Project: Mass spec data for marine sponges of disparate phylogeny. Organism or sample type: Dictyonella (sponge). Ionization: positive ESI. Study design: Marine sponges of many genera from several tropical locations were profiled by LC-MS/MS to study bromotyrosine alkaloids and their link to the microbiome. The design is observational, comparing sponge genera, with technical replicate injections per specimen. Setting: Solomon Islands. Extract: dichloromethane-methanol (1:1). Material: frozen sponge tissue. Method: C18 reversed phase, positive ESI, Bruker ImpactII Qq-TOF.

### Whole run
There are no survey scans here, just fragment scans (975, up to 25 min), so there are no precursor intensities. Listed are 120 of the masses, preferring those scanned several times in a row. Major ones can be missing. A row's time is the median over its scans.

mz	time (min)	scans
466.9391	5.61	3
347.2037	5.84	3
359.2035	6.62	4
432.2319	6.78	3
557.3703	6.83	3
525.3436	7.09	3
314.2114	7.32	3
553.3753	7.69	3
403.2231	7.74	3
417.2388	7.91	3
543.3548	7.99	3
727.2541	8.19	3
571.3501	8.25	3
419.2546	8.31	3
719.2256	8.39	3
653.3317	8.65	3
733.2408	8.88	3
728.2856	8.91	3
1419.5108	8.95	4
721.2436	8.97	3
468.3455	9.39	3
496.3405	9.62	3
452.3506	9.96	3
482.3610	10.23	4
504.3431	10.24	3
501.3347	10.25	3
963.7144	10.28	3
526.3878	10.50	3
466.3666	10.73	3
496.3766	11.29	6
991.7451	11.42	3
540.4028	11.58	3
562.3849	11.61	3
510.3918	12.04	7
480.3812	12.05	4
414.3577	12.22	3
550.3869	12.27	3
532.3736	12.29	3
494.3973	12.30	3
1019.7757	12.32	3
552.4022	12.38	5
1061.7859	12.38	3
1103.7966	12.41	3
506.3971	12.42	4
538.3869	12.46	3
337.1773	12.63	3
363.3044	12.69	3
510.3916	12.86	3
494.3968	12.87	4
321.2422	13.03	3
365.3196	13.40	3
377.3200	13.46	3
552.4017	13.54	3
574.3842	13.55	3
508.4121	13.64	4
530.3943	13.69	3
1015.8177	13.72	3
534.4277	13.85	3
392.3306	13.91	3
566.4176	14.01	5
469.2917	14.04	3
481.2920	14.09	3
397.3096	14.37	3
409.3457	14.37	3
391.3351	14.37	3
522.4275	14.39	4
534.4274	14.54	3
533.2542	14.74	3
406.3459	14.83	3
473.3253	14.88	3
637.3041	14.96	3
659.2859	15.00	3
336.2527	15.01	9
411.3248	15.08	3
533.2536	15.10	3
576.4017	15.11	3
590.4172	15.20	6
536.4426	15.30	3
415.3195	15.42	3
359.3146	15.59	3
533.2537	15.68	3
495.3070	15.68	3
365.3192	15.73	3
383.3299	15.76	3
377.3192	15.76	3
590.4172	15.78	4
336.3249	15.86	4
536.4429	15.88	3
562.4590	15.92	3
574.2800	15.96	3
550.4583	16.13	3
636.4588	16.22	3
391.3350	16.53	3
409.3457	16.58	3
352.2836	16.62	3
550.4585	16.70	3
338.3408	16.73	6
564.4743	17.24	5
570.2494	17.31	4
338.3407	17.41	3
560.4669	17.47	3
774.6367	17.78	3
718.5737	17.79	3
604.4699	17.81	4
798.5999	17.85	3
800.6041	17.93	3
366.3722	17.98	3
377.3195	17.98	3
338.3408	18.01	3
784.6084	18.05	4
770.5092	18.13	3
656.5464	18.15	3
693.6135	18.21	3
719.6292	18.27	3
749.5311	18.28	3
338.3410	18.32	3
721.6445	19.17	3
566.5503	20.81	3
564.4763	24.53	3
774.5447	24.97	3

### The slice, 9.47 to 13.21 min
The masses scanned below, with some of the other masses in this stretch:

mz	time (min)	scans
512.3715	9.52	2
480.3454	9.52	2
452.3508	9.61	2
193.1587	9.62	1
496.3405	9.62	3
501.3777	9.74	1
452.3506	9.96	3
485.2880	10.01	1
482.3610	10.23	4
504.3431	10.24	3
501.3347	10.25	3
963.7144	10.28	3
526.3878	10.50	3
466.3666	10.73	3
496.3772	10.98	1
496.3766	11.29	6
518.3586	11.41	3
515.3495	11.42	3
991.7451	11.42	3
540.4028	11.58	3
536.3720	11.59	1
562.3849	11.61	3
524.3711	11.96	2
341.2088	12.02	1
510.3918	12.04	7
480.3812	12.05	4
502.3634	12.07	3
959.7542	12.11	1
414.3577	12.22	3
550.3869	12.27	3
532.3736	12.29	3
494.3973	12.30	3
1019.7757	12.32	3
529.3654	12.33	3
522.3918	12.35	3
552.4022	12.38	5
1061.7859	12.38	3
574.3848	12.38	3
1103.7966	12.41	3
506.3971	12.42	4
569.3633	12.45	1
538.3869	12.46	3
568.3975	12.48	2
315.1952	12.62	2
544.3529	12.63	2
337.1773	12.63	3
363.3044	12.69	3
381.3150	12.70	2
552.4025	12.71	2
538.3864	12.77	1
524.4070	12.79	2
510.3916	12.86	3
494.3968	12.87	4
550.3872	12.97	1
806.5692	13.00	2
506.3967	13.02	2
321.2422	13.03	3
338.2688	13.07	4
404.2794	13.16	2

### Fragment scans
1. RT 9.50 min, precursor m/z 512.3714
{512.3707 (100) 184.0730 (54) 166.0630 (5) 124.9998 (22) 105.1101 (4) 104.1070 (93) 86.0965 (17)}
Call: Ion formula C25H55NO7P+; adduct and structure open.
Fragment ions:
86.0965 = C5H12N+
104.1070 = C5H14NO+
124.9998 = C2H6O4P+
166.0630 = C5H13NO3P+
512.3707 = precursor

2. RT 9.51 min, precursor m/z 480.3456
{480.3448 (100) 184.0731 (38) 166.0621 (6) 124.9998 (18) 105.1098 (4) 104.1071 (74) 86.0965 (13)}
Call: Ion formula C24H51NO6P+; adduct and structure open.
Fragment ions:
86.0965 = C5H12N+
104.1071 = C5H14NO+
124.9998 = C2H6O4P+
166.0621 = C5H13NO3P+
480.3448 = precursor

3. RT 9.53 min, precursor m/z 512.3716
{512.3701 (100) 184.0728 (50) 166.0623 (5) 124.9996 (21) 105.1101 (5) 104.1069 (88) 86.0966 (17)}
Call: Ion formula C25H55NO7P+; adduct and structure open. Likely class: Glycerophospholipids.
Fragment ions:
86.0966 = C5H12N+
104.1069 = C5H14NO+
124.9996 = C2H6O4P+
166.0623 = C5H13NO3P+
512.3701 = precursor

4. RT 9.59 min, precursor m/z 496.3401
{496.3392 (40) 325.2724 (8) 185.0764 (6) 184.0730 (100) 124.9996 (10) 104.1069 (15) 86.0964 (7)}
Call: lysophosphatidylcholine; LPC 16:0; C24H50NO7P; [M+H]+. The spectrum gives chain length, not branching or attachment site.
Fragment ions:
86.0964 = C5H12N+
104.1069 = C5H14NO+
124.9996 = C2H6O4P+
325.2724 = C20H37O3+
496.3392 = precursor

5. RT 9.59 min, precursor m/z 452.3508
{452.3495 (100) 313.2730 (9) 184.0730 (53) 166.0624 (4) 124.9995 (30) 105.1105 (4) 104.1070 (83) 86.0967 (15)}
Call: Tentatively 8-decoxyoctyl 2-(trimethylazaniumyl)ethyl phosphate, CCCCCCCCCCOCCCCCCCCOP(=O)([O-])OCC[N+](C)(C)C or a related isomer (C23H50NO5P, [M+H]+).
Fragment ions:
86.0967 = C5H12N+
104.1070 = C5H14NO+
124.9995 = C2H6O4P+
166.0624 = C5H13NO3P+
452.3495 = precursor

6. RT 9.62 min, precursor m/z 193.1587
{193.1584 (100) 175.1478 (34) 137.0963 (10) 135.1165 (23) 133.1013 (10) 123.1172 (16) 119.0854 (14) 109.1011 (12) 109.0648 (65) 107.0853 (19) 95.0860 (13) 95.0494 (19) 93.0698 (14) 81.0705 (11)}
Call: Ion formula C13H21O+; adduct and structure open.
Possible structures for C13H20O [M+H]+ (probability):
39% Ionone, CC(=O)C=CC1C(C)=CCCC1(C)C
10% pseudoionone, CC(=O)C=CC=C(C)CCC=C(C)C
4% 7-methyl-4-propan-2-yl-1,3,3a,4,5,7a-hexahydroinden-2-one, CC1=CCC(C(C)C)C2CC(=O)CC12
47% none of these
Fragment ions:
81.0705 = C6H9+ loss of C7H12O
93.0698 = C7H9+ loss of C6H12O
95.0494 = C6H7O+ loss of C7H14
95.0860 = C7H11+ loss of C6H10O
107.0853 = C8H11+ loss of C5H10O
109.0648 = C7H9O+ loss of C6H12
109.1011 = C8H13+ loss of C5H8O
119.0854 = C9H11+ loss of C4H10O
123.1172 = C9H15+ loss of C4H6O
133.1013 = C10H13+ loss of C3H8O
135.1165 = C10H15+ loss of C3H6O
137.0963 = C9H13O+ loss of C4H8
175.1478 = C13H19+ loss of H2O
193.1584 = precursor

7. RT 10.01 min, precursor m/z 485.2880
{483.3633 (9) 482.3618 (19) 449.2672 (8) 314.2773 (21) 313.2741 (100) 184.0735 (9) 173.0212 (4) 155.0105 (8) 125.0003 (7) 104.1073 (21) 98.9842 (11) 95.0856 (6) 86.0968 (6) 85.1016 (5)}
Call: Probably LPG 16:0, C22H45O9P, as [M+H]+.
Fragment ions:
85.1016 = C6H13+
95.0856 = C7H11+
98.9842 = H4O4P+
125.0003 = C2H6O4P+
155.0105 = C3H8O5P+
173.0212 = C3H10O6P+
313.2741 = C19H37O3+ loss of C3H9O6P
449.2672 = C22H42O7P+ loss of 2 H2O

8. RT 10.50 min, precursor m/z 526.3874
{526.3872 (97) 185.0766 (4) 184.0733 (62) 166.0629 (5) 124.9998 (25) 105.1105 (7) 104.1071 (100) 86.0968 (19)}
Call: Ion formula C26H57NO7P+; adduct and structure open.
Fragment ions:
86.0968 = C5H12N+
104.1071 = C5H14NO+
124.9998 = C2H6O4P+
166.0629 = C5H13NO3P+
526.3872 = precursor

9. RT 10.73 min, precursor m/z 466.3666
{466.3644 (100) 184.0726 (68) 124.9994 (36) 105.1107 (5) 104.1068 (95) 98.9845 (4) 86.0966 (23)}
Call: Tentative formulas, best first: C24H53NO5P+, score 0.12. Small ions: 104.1068 C5H14NO+, 86.0966 C5H12N+. Commonly read as 104.1068 (choline), though other structures fit.

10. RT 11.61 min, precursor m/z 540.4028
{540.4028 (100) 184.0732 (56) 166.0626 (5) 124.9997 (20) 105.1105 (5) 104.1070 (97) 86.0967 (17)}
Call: Ion formula C27H59NO7P+; adduct and structure open. Likely class: Glycerophospholipids.
Fragment ions:
86.0967 = C5H12N+
104.1070 = C5H14NO+
124.9997 = C2H6O4P+
166.0626 = C5H13NO3P+
540.4028 = precursor

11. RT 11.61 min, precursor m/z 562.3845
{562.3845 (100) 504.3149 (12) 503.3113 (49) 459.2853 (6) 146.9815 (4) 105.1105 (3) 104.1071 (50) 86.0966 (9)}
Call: C27H58NNaO7P+; most likely C27H58NO7P as [M+Na]+. No structure assigned.
Fragment ions:
86.0966 = C5H12N+
104.1071 = C5H14NO+
146.9815 = C2H5NaO4P+
503.3113 = C24H49NaO7P+ loss of C3H9N
562.3845 = precursor

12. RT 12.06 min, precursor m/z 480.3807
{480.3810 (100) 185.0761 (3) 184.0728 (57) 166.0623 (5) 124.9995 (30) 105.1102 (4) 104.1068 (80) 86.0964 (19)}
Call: Tentatively 2-hydroxyicosyl 2-(trimethylazaniumyl)ethyl phosphate, CCCCCCCCCCCCCCCCCCC(O)COP(=O)([O-])OCC[N+](C)(C)C or a related isomer (C25H54NO5P, [M+H]+).
Possible structures (probability):
38% 2-hydroxyicosyl 2-(trimethylazaniumyl)ethyl phosphate, CCCCCCCCCCCCCCCCCCC(O)COP(=O)([O-])OCC[N+](C)(C)C as [M+H]+
6% CCCCCCCCCCCCCCCCOCC(CP(=O)(O)OCC[N+](C)(C)C)OC as [M+H]+
5% CCCCCCCCCCCCCCCCCC(CO)COP(=O)(O)OCC[N+](C)(C)C as [M+H]+
3% CC(C)CCCCCCCCCCCCCCC(CO)COP(=O)(O)OCC[N+](C)(C)C as [M+H]+
3% CCCCCCCCCCCCCCCCCC(COP(=O)([O-])OCC[N+](C)(C)C)OC as [M+H]+ (in silico)
45% none of these
Fragment ions:
86.0964 = C5H12N+
104.1068 = C5H14NO+
124.9995 = C2H6O4P+
166.0623 = C5H13NO3P+
480.3810 = precursor

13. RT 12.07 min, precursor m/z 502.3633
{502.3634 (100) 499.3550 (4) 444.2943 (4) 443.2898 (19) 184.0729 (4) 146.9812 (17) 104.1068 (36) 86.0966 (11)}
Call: Elutes with scan 12, and the two masses fit one molecule, C25H54NO5P, as [M+H]+ there and [M+Na]+ here. Tentatively 2-hydroxyicosyl 2-(trimethylazaniumyl)ethyl phosphate, CCCCCCCCCCCCCCCCCCC(O)COP(=O)([O-])OCC[N+](C)(C)C or a related isomer (C25H54NO5P, [M+Na]+).
Possible structures for C25H54NO5P [M+Na]+ (probability):
19% 2-hydroxyicosyl 2-(trimethylazaniumyl)ethyl phosphate, CCCCCCCCCCCCCCCCCCC(O)COP(=O)([O-])OCC[N+](C)(C)C
9% CCCCCCCCCCCCCCCCOCC(C)COP(=O)([O-])OCC[N+](C)(C)C
3% CCCCCCCCCCCCCCCCCC(COP(=O)([O-])OCC[N+](C)(C)C)OC (in silico)
69% none of these
Fragment ions:
86.0966 = C5H12N+
104.1068 = C5H14NO+
146.9812 = C2H5NaO4P+
443.2898 = C22H45NaO5P+ loss of C3H9N
502.3634 = precursor

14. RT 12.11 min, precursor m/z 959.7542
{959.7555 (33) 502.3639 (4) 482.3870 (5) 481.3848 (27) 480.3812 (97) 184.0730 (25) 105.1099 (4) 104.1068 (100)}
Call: Appears at about the same time as scan 12, and together they fit one molecule, C25H54NO5P, as [M+H]+ there and [2M+H]+ here. The ion is then C50H109N2O10P2+.
Fragment ions:
104.1068 = C5H14NO+
959.7555 = precursor

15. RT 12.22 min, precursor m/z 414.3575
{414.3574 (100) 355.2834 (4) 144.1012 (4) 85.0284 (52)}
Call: Ion formula C24H48NO4+; adduct and structure open. Likely class: Fatty Acyls.
Fragment ions:
85.0284 = C4H5O2+
144.1012 = C7H14NO2+
355.2834 = C21H39O4+ loss of C3H9N
414.3574 = precursor

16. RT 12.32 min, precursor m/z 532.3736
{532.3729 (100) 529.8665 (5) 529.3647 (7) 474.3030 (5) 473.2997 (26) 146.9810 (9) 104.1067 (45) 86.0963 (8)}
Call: C26H56NO6P, seen as [M+Na]+: LPC O-18:0. Branching and the place of the chain on the backbone are not determined.
Fragment ions:
86.0963 = C5H12N+
104.1067 = C5H14NO+
146.9810 = C2H5NaO4P+
473.2997 = C23H47NaO6P+ loss of C3H9N

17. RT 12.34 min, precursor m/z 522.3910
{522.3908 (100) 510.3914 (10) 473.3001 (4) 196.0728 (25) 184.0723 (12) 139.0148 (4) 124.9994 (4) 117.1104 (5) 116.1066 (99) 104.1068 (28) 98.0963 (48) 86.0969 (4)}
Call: C27H57NO6P+; most likely C27H56NO6P as [M+H]+. No structure assigned. Likely class: Glycerophospholipids.
Fragment ions:
86.0969 = C5H12N+
98.0963 = C6H12N+
104.1068 = C5H14NO+
116.1066 = C6H14NO+
124.9994 = C2H6O4P+
139.0148 = C3H8O4P+
196.0728 = C6H15NO4P+
522.3908 = precursor

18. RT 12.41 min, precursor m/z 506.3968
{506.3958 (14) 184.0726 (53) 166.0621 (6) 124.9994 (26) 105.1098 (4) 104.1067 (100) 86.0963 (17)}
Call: Ion formula C27H57NO5P+; adduct and structure open. Likely class: Glycerophospholipids.
Fragment ions:
86.0963 = C5H12N+
104.1067 = C5H14NO+
124.9994 = C2H6O4P+
166.0621 = C5H13NO3P+
506.3958 = precursor

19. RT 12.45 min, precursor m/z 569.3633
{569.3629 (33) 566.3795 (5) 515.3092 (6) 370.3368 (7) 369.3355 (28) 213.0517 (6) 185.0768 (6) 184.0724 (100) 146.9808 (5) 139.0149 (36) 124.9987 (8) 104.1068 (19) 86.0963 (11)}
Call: Small ions: 104.1068 C5H14NO+, 86.0963 C5H12N+. Commonly read as 104.1068 (choline), though other structures fit.

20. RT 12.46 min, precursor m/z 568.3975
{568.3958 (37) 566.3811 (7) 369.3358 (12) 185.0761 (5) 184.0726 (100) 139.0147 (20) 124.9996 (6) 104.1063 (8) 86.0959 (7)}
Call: Tentatively the lipid LPC 20:0;O (C28H58NO8P, [M+H]+).
Fragment ions:
86.0959 = C5H12N+
104.1063 = C5H14NO+
124.9996 = C2H6O4P+
139.0147 = C3H8O4P+
369.3358 = C23H45O3+ loss of C5H14NO5P
568.3958 = precursor

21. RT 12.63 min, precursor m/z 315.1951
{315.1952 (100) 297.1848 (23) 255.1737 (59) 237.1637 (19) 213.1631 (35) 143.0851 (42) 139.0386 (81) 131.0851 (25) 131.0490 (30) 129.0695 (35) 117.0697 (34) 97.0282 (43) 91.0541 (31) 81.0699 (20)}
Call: Ion formula C20H27O3+; adduct and structure open.
Fragment ions:
81.0699 = C6H9+
91.0541 = C7H7+
97.0282 = C5H5O2+
117.0697 = C9H9+ loss of C11H18O3
129.0695 = C10H9+ loss of C10H18O3
131.0490 = C9H7O+ loss of C11H20O2
131.0851 = C10H11+ loss of C10H16O3
139.0386 = C7H7O3+ loss of C13H20
143.0851 = C11H11+ loss of C9H16O3
213.1631 = C16H21+ loss of C4H6O3
237.1637 = C18H21+ loss of C2H6O3
255.1737 = C18H23O+ loss of C2H4O2
297.1848 = C20H25O2+ loss of H2O
315.1952 = precursor

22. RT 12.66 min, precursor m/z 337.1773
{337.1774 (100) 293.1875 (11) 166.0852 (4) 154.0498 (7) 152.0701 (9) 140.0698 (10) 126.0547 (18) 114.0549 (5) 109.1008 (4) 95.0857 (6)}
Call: Ion formula C20H26NaO3+; adduct and structure open. This ion alone may not settle the call.

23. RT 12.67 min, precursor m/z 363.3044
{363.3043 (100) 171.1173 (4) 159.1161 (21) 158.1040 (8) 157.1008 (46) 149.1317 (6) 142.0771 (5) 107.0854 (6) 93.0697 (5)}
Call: Tentative composition C27H39+.
Possible structures for C27H42O2 [M+H-2H2O]+ (probability):
10% CC(C)=CCCC(C)C1CCC2C3=CC=C4CC(O)CC(O)C4(C)C3CCC21C
7% CC(C)=CCCC(C)C1CCC2C(C=CC3=C(C)C(O)CC(O)C3)=CCCC21C
3% CC(C)CC=CC(C)C1CCC2C3=CC=C4C(O)C(O)CCC4(C)C3CCC21C (in silico)
80% none of these
Fragment ions:
93.0697 = C7H9+
107.0854 = C8H11+
142.0771 = C11H10+•
149.1317 = C11H17+
157.1008 = C12H13+
159.1161 = C12H15+
363.3043 = precursor

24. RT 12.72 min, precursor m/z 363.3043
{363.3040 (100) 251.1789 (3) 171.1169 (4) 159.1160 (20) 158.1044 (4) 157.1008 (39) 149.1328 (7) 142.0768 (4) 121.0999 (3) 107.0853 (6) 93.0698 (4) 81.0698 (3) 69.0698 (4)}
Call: Tentative composition C27H39+. This scan alone may not settle the call.
Fragment ions:
69.0698 = C5H9+
81.0698 = C6H9+
93.0698 = C7H9+
107.0853 = C8H11+
121.0999 = C9H13+
149.1328 = C11H17+
157.1008 = C12H13+
159.1160 = C12H15+
171.1169 = C13H15+ loss of C14H24
251.1789 = C19H23+ loss of C8H16
363.3040 = precursor

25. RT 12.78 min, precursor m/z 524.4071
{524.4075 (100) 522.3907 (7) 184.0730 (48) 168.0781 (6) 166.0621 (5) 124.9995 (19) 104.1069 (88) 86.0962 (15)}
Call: C27H59NO6P+; most likely C27H58NO6P as [M+H]+. No structure assigned.
Fragment ions:
86.0962 = C5H12N+
104.1069 = C5H14NO+
124.9995 = C2H6O4P+
166.0621 = C5H13NO3P+
168.0781 = C5H15NO3P+
524.4075 = precursor

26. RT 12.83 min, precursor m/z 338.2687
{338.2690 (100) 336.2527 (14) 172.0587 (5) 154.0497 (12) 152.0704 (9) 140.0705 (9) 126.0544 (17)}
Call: Likely CCCCCCCCCCCCCC(=O)c1c(O)c(C)n(C)c1O or a close isomer (C20H35NO3, [M+H]+).
Possible structures for C20H35NO3 [M+H]+ (probability):
18% CCCCCCCCCCCCCC(=O)c1c(O)c(C)n(C)c1O
7% CC(C)CCCCCCCCCCC(O)=C1C(=O)C(C)N(C)C1=O (in silico)
5% 3-(1-hydroxypentadecylidene)-1-methylpyrrolidine-2,4-dione, CCCCCCCCCCCCCCC(O)=C1C(=O)CN(C)C1=O
4% CCC(C)CCCCCCCCCCC(O)=C1C(=O)CN(C)C1=O
66% none of these
Fragment ions:
126.0544 = C6H8NO2+
140.0705 = C7H10NO2+ loss of C13H26O
152.0704 = C8H10NO2+ loss of C12H26O
154.0497 = C7H8NO3+ loss of C13H28
338.2690 = precursor

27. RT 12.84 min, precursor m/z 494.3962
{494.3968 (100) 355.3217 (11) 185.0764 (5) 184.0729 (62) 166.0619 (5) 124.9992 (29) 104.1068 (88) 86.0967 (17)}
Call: C26H57NO5P+; most likely C26H56NO5P as [M+H]+. No structure assigned.
Possible structures (probability):
9% CCCCCCCCCCCCCCCCCCC(CO)COP(=O)(O)OCC[N+](C)(C)C as [M+H]+
5% CCCCCCCCCCCCCCCCCCCC(O)COP(=O)(O)OCC[N+](C)(C)C as [M+H]+
5% CCCCCCCCCCCCCCCCOCC(CCP(=O)([O-])OCC[N+](C)(C)C)OC as [M+H]+
4% CCCCCCCCCCCCCCCCCCC(COP(=O)([O-])OCC[N+](C)(C)C)OC as [M+H]+
77% none of these
Fragment ions:
86.0967 = C5H12N+
104.1068 = C5H14NO+
124.9992 = C2H6O4P+
166.0619 = C5H13NO3P+
355.3217 = C25H41N+•
494.3968 = precursor

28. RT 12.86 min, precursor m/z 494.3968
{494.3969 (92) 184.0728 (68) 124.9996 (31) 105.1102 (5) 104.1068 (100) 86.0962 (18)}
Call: Ion formula C26H57NO5P+; adduct and structure open.
Fragment ions:
86.0962 = C5H12N+
104.1068 = C5H14NO+
124.9996 = C2H6O4P+
494.3969 = precursor

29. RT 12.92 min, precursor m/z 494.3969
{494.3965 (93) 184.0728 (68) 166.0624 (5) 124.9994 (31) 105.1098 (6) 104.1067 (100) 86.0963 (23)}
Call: Ion formula C26H57NO5P+; adduct and structure open.
Fragment ions:
86.0963 = C5H12N+
104.1067 = C5H14NO+
124.9994 = C2H6O4P+
166.0624 = C5H13NO3P+
494.3965 = precursor

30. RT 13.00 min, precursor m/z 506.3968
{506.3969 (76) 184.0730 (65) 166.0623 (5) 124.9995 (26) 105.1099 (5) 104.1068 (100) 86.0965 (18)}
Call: Ion formula C27H57NO5P+; adduct and structure open. Likely class: Glycerophospholipids.
Fragment ions:
86.0965 = C5H12N+
104.1068 = C5H14NO+
124.9995 = C2H6O4P+
166.0623 = C5H13NO3P+
506.3969 = precursor

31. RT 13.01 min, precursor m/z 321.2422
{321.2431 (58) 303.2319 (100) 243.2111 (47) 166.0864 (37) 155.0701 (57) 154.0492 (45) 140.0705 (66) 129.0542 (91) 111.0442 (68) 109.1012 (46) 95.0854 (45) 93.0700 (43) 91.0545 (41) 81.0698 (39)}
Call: Ion formula C20H33O3+; adduct and structure open.
Fragment ions:
81.0698 = C6H9+
91.0545 = C7H7+
93.0700 = C7H9+
95.0854 = C7H11+
109.1012 = C8H13+
111.0442 = C6H7O2+
129.0542 = C6H9O3+ loss of C14H24
155.0701 = C8H11O3+ loss of C12H22
243.2111 = C18H27+ loss of C2H6O3
303.2319 = C20H31O2+ loss of H2O
321.2431 = precursor

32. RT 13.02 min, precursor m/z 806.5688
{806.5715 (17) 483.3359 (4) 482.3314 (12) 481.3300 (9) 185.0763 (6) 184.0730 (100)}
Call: Lipid: PC 38:6 (C46H80NO8P, [M+H]+). Only the total of carbons and double bonds is known.

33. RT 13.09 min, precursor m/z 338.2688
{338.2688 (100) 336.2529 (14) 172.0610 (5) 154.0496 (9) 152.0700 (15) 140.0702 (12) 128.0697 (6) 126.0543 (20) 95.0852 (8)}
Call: Likely CCCCCCCCCCCCCC(=O)c1c(O)c(C)n(C)c1O or a close isomer (C20H35NO3, [M+H]+).
Possible structures for C20H35NO3 [M+H]+ (probability):
18% CCCCCCCCCCCCCC(=O)c1c(O)c(C)n(C)c1O
7% CC(C)CCCCCCCCCCC(O)=C1C(=O)C(C)N(C)C1=O (in silico)
5% 3-(1-hydroxypentadecylidene)-1-methylpyrrolidine-2,4-dione, CCCCCCCCCCCCCCC(O)=C1C(=O)CN(C)C1=O
4% CCC(C)CCCCCCCCCCC(O)=C1C(=O)CN(C)C1=O
66% none of these
Fragment ions:
95.0852 = C7H11+
126.0543 = C6H8NO2+
128.0697 = C6H10NO2+
140.0702 = C7H10NO2+ loss of C13H26O
152.0700 = C8H10NO2+ loss of C12H26O
154.0496 = C7H8NO3+ loss of C13H28
338.2688 = precursor

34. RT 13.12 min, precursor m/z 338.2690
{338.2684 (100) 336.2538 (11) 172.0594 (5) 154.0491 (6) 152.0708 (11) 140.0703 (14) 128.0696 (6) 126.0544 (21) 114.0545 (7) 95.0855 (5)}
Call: Likely CCCCCCCCCCCCCC(=O)c1c(O)c(C)n(C)c1O or a close isomer (C20H35NO3, [M+H]+).
Possible structures for C20H35NO3 [M+H]+ (probability):
19% CCCCCCCCCCCCCC(=O)c1c(O)c(C)n(C)c1O
7% CC(C)CCCCCCCCCCC(O)=C1C(=O)C(C)N(C)C1=O (in silico)
5% 3-(1-hydroxypentadecylidene)-1-methylpyrrolidine-2,4-dione, CCCCCCCCCCCCCCC(O)=C1C(=O)CN(C)C1=O
4% CCC(C)CCCCCCCCCCC(O)=C1C(=O)CN(C)C1=O
65% none of these
Fragment ions:
95.0855 = C7H11+
114.0545 = C5H8NO2+
126.0544 = C6H8NO2+
128.0696 = C6H10NO2+
140.0703 = C7H10NO2+ loss of C13H26O
152.0708 = C8H10NO2+ loss of C12H26O
154.0491 = C7H8NO3+ loss of C13H28
338.2684 = precursor

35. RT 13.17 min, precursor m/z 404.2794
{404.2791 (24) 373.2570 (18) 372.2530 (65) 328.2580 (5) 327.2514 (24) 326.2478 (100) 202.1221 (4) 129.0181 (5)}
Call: C24H38NO4+; most likely C24H37NO4 as [M+H]+. No structure assigned.
Fragment ions:
129.0181 = C5H5O4+
202.1221 = C13H16NO+
326.2478 = C22H32NO+ loss of C2H6O3
372.2530 = C23H34NO3+ loss of CH4O
404.2791 = precursor

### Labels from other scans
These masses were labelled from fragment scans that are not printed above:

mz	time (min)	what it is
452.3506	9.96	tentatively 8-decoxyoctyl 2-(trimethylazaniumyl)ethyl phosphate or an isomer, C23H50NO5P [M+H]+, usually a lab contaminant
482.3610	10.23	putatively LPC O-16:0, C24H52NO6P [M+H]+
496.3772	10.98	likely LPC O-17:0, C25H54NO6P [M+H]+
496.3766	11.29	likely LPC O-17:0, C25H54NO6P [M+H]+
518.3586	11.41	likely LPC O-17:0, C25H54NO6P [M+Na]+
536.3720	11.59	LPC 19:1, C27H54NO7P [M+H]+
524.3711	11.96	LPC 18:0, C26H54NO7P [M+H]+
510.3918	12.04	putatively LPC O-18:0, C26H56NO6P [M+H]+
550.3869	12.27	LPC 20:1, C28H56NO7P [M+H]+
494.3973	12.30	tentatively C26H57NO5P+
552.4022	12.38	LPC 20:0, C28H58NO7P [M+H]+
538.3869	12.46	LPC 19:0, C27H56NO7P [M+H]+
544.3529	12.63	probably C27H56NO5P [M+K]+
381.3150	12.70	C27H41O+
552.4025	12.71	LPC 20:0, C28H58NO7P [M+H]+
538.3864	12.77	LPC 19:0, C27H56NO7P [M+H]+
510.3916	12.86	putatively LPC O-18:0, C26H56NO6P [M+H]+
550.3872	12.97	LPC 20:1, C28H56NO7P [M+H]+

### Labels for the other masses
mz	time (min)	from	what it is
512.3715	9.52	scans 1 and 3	C25H55NO7P+
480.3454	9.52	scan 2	C24H51NO6P+
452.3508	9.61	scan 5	tentatively 8-decoxyoctyl 2-(trimethylazaniumyl)ethyl phosphate or an isomer, C23H50NO5P [M+H]+, usually a lab contaminant
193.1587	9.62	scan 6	C13H21O+
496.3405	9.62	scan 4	LPC 16:0, C24H50NO7P [M+H]+
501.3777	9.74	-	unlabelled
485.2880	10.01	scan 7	likely LPG 16:0, C22H45O9P [M+H]+
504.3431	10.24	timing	probably [M+Na]+ of the molecule that gives 482.3610 (putatively LPC O-16:0)
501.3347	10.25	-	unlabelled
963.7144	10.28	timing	probably [2M+H]+ of the molecule that gives 482.3610 (putatively LPC O-16:0)
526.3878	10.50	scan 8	C26H57NO7P+
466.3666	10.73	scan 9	unlabelled
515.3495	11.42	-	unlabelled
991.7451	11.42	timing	probably [2M+H]+ of the molecule that gives 518.3586 (likely LPC O-17:0)
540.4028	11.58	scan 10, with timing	probably [M+H]+ of the molecule that gives 562.3849 (C27H58NO7P)
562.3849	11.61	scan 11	probably C27H58NO7P [M+Na]+
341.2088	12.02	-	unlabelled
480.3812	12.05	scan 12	tentatively 2-hydroxyicosyl 2-(trimethylazaniumyl)ethyl phosphate or an isomer, C25H54NO5P [M+H]+
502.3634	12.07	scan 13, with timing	probably [M+Na]+ of the molecule that gives 480.3812 (C25H54NO5P)
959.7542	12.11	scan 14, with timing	probably [2M+H]+ of the molecule that gives 480.3812 (C25H54NO5P)
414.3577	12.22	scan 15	C24H48NO4+
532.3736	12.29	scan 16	putatively LPC O-18:0, C26H56NO6P [M+Na]+
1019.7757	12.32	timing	probably [2M+H]+ of the molecule that gives 532.3736 (putatively LPC O-18:0)
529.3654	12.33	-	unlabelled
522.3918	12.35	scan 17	probably C27H56NO6P [M+H]+
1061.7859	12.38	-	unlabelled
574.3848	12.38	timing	probably [M+Na]+ of the molecule that gives 552.4022 (LPC 20:0)
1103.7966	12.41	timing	probably [2M+H]+ of the molecule that gives 552.4022 (LPC 20:0)
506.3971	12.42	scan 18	C27H57NO5P+
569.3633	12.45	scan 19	unlabelled
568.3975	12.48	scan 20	tentatively LPC 20:0;O, C28H58NO8P [M+H]+
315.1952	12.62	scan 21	C20H27O3+
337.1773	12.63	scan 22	probably C20H26NaO3+
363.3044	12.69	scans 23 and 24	tentatively C27H39+
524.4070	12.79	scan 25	probably C27H58NO6P [M+H]+
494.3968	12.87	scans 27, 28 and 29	probably C26H56NO5P [M+H]+
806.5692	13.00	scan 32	PC 38:6, C46H80NO8P [M+H]+
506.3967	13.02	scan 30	C27H57NO5P+
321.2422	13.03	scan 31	C20H33O3+
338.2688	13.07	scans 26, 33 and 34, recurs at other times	likely CCCCCCCCCCCCCC(=O)c1c(O)c(C)n(C)c1O or an isomer, C20H35NO3 [M+H]+ (perhaps background, or a peak's tail)
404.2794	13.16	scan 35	probably C24H37NO4 [M+H]+

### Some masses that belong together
- At 10.23 min, 3 masses probably come from one molecule, putatively LPC O-16:0 (C24H52NO6P): 482.3610 [M+H]+, 504.3431 [M+Na]+ and 963.7144 [2M+H]+.
- At 11.41 min, 2 masses probably come from one molecule, likely LPC O-17:0 (C25H54NO6P): 518.3586 [M+Na]+ and 991.7451 [2M+H]+.
- At 11.61 min, 2 masses probably come from one molecule, C27H58NO7P: 562.3849 [M+Na]+ and 540.4028 [M+H]+.
- At 12.05 min, 3 masses probably come from one molecule, tentatively 2-hydroxyicosyl 2-(trimethylazaniumyl)ethyl phosphate or an isomer (C25H54NO5P): 480.3812 [M+H]+, 502.3634 [M+Na]+ and 959.7542 [2M+H]+.
- At 12.29 min, 2 masses probably come from one molecule, putatively LPC O-18:0 (C26H56NO6P): 532.3736 [M+Na]+ and 1019.7757 [2M+H]+.
- At 12.38 min, 3 masses probably come from one molecule, LPC 20:0 (C28H58NO7P): 552.4022 [M+H]+, 574.3848 [M+Na]+ and 1103.7966 [2M+H]+.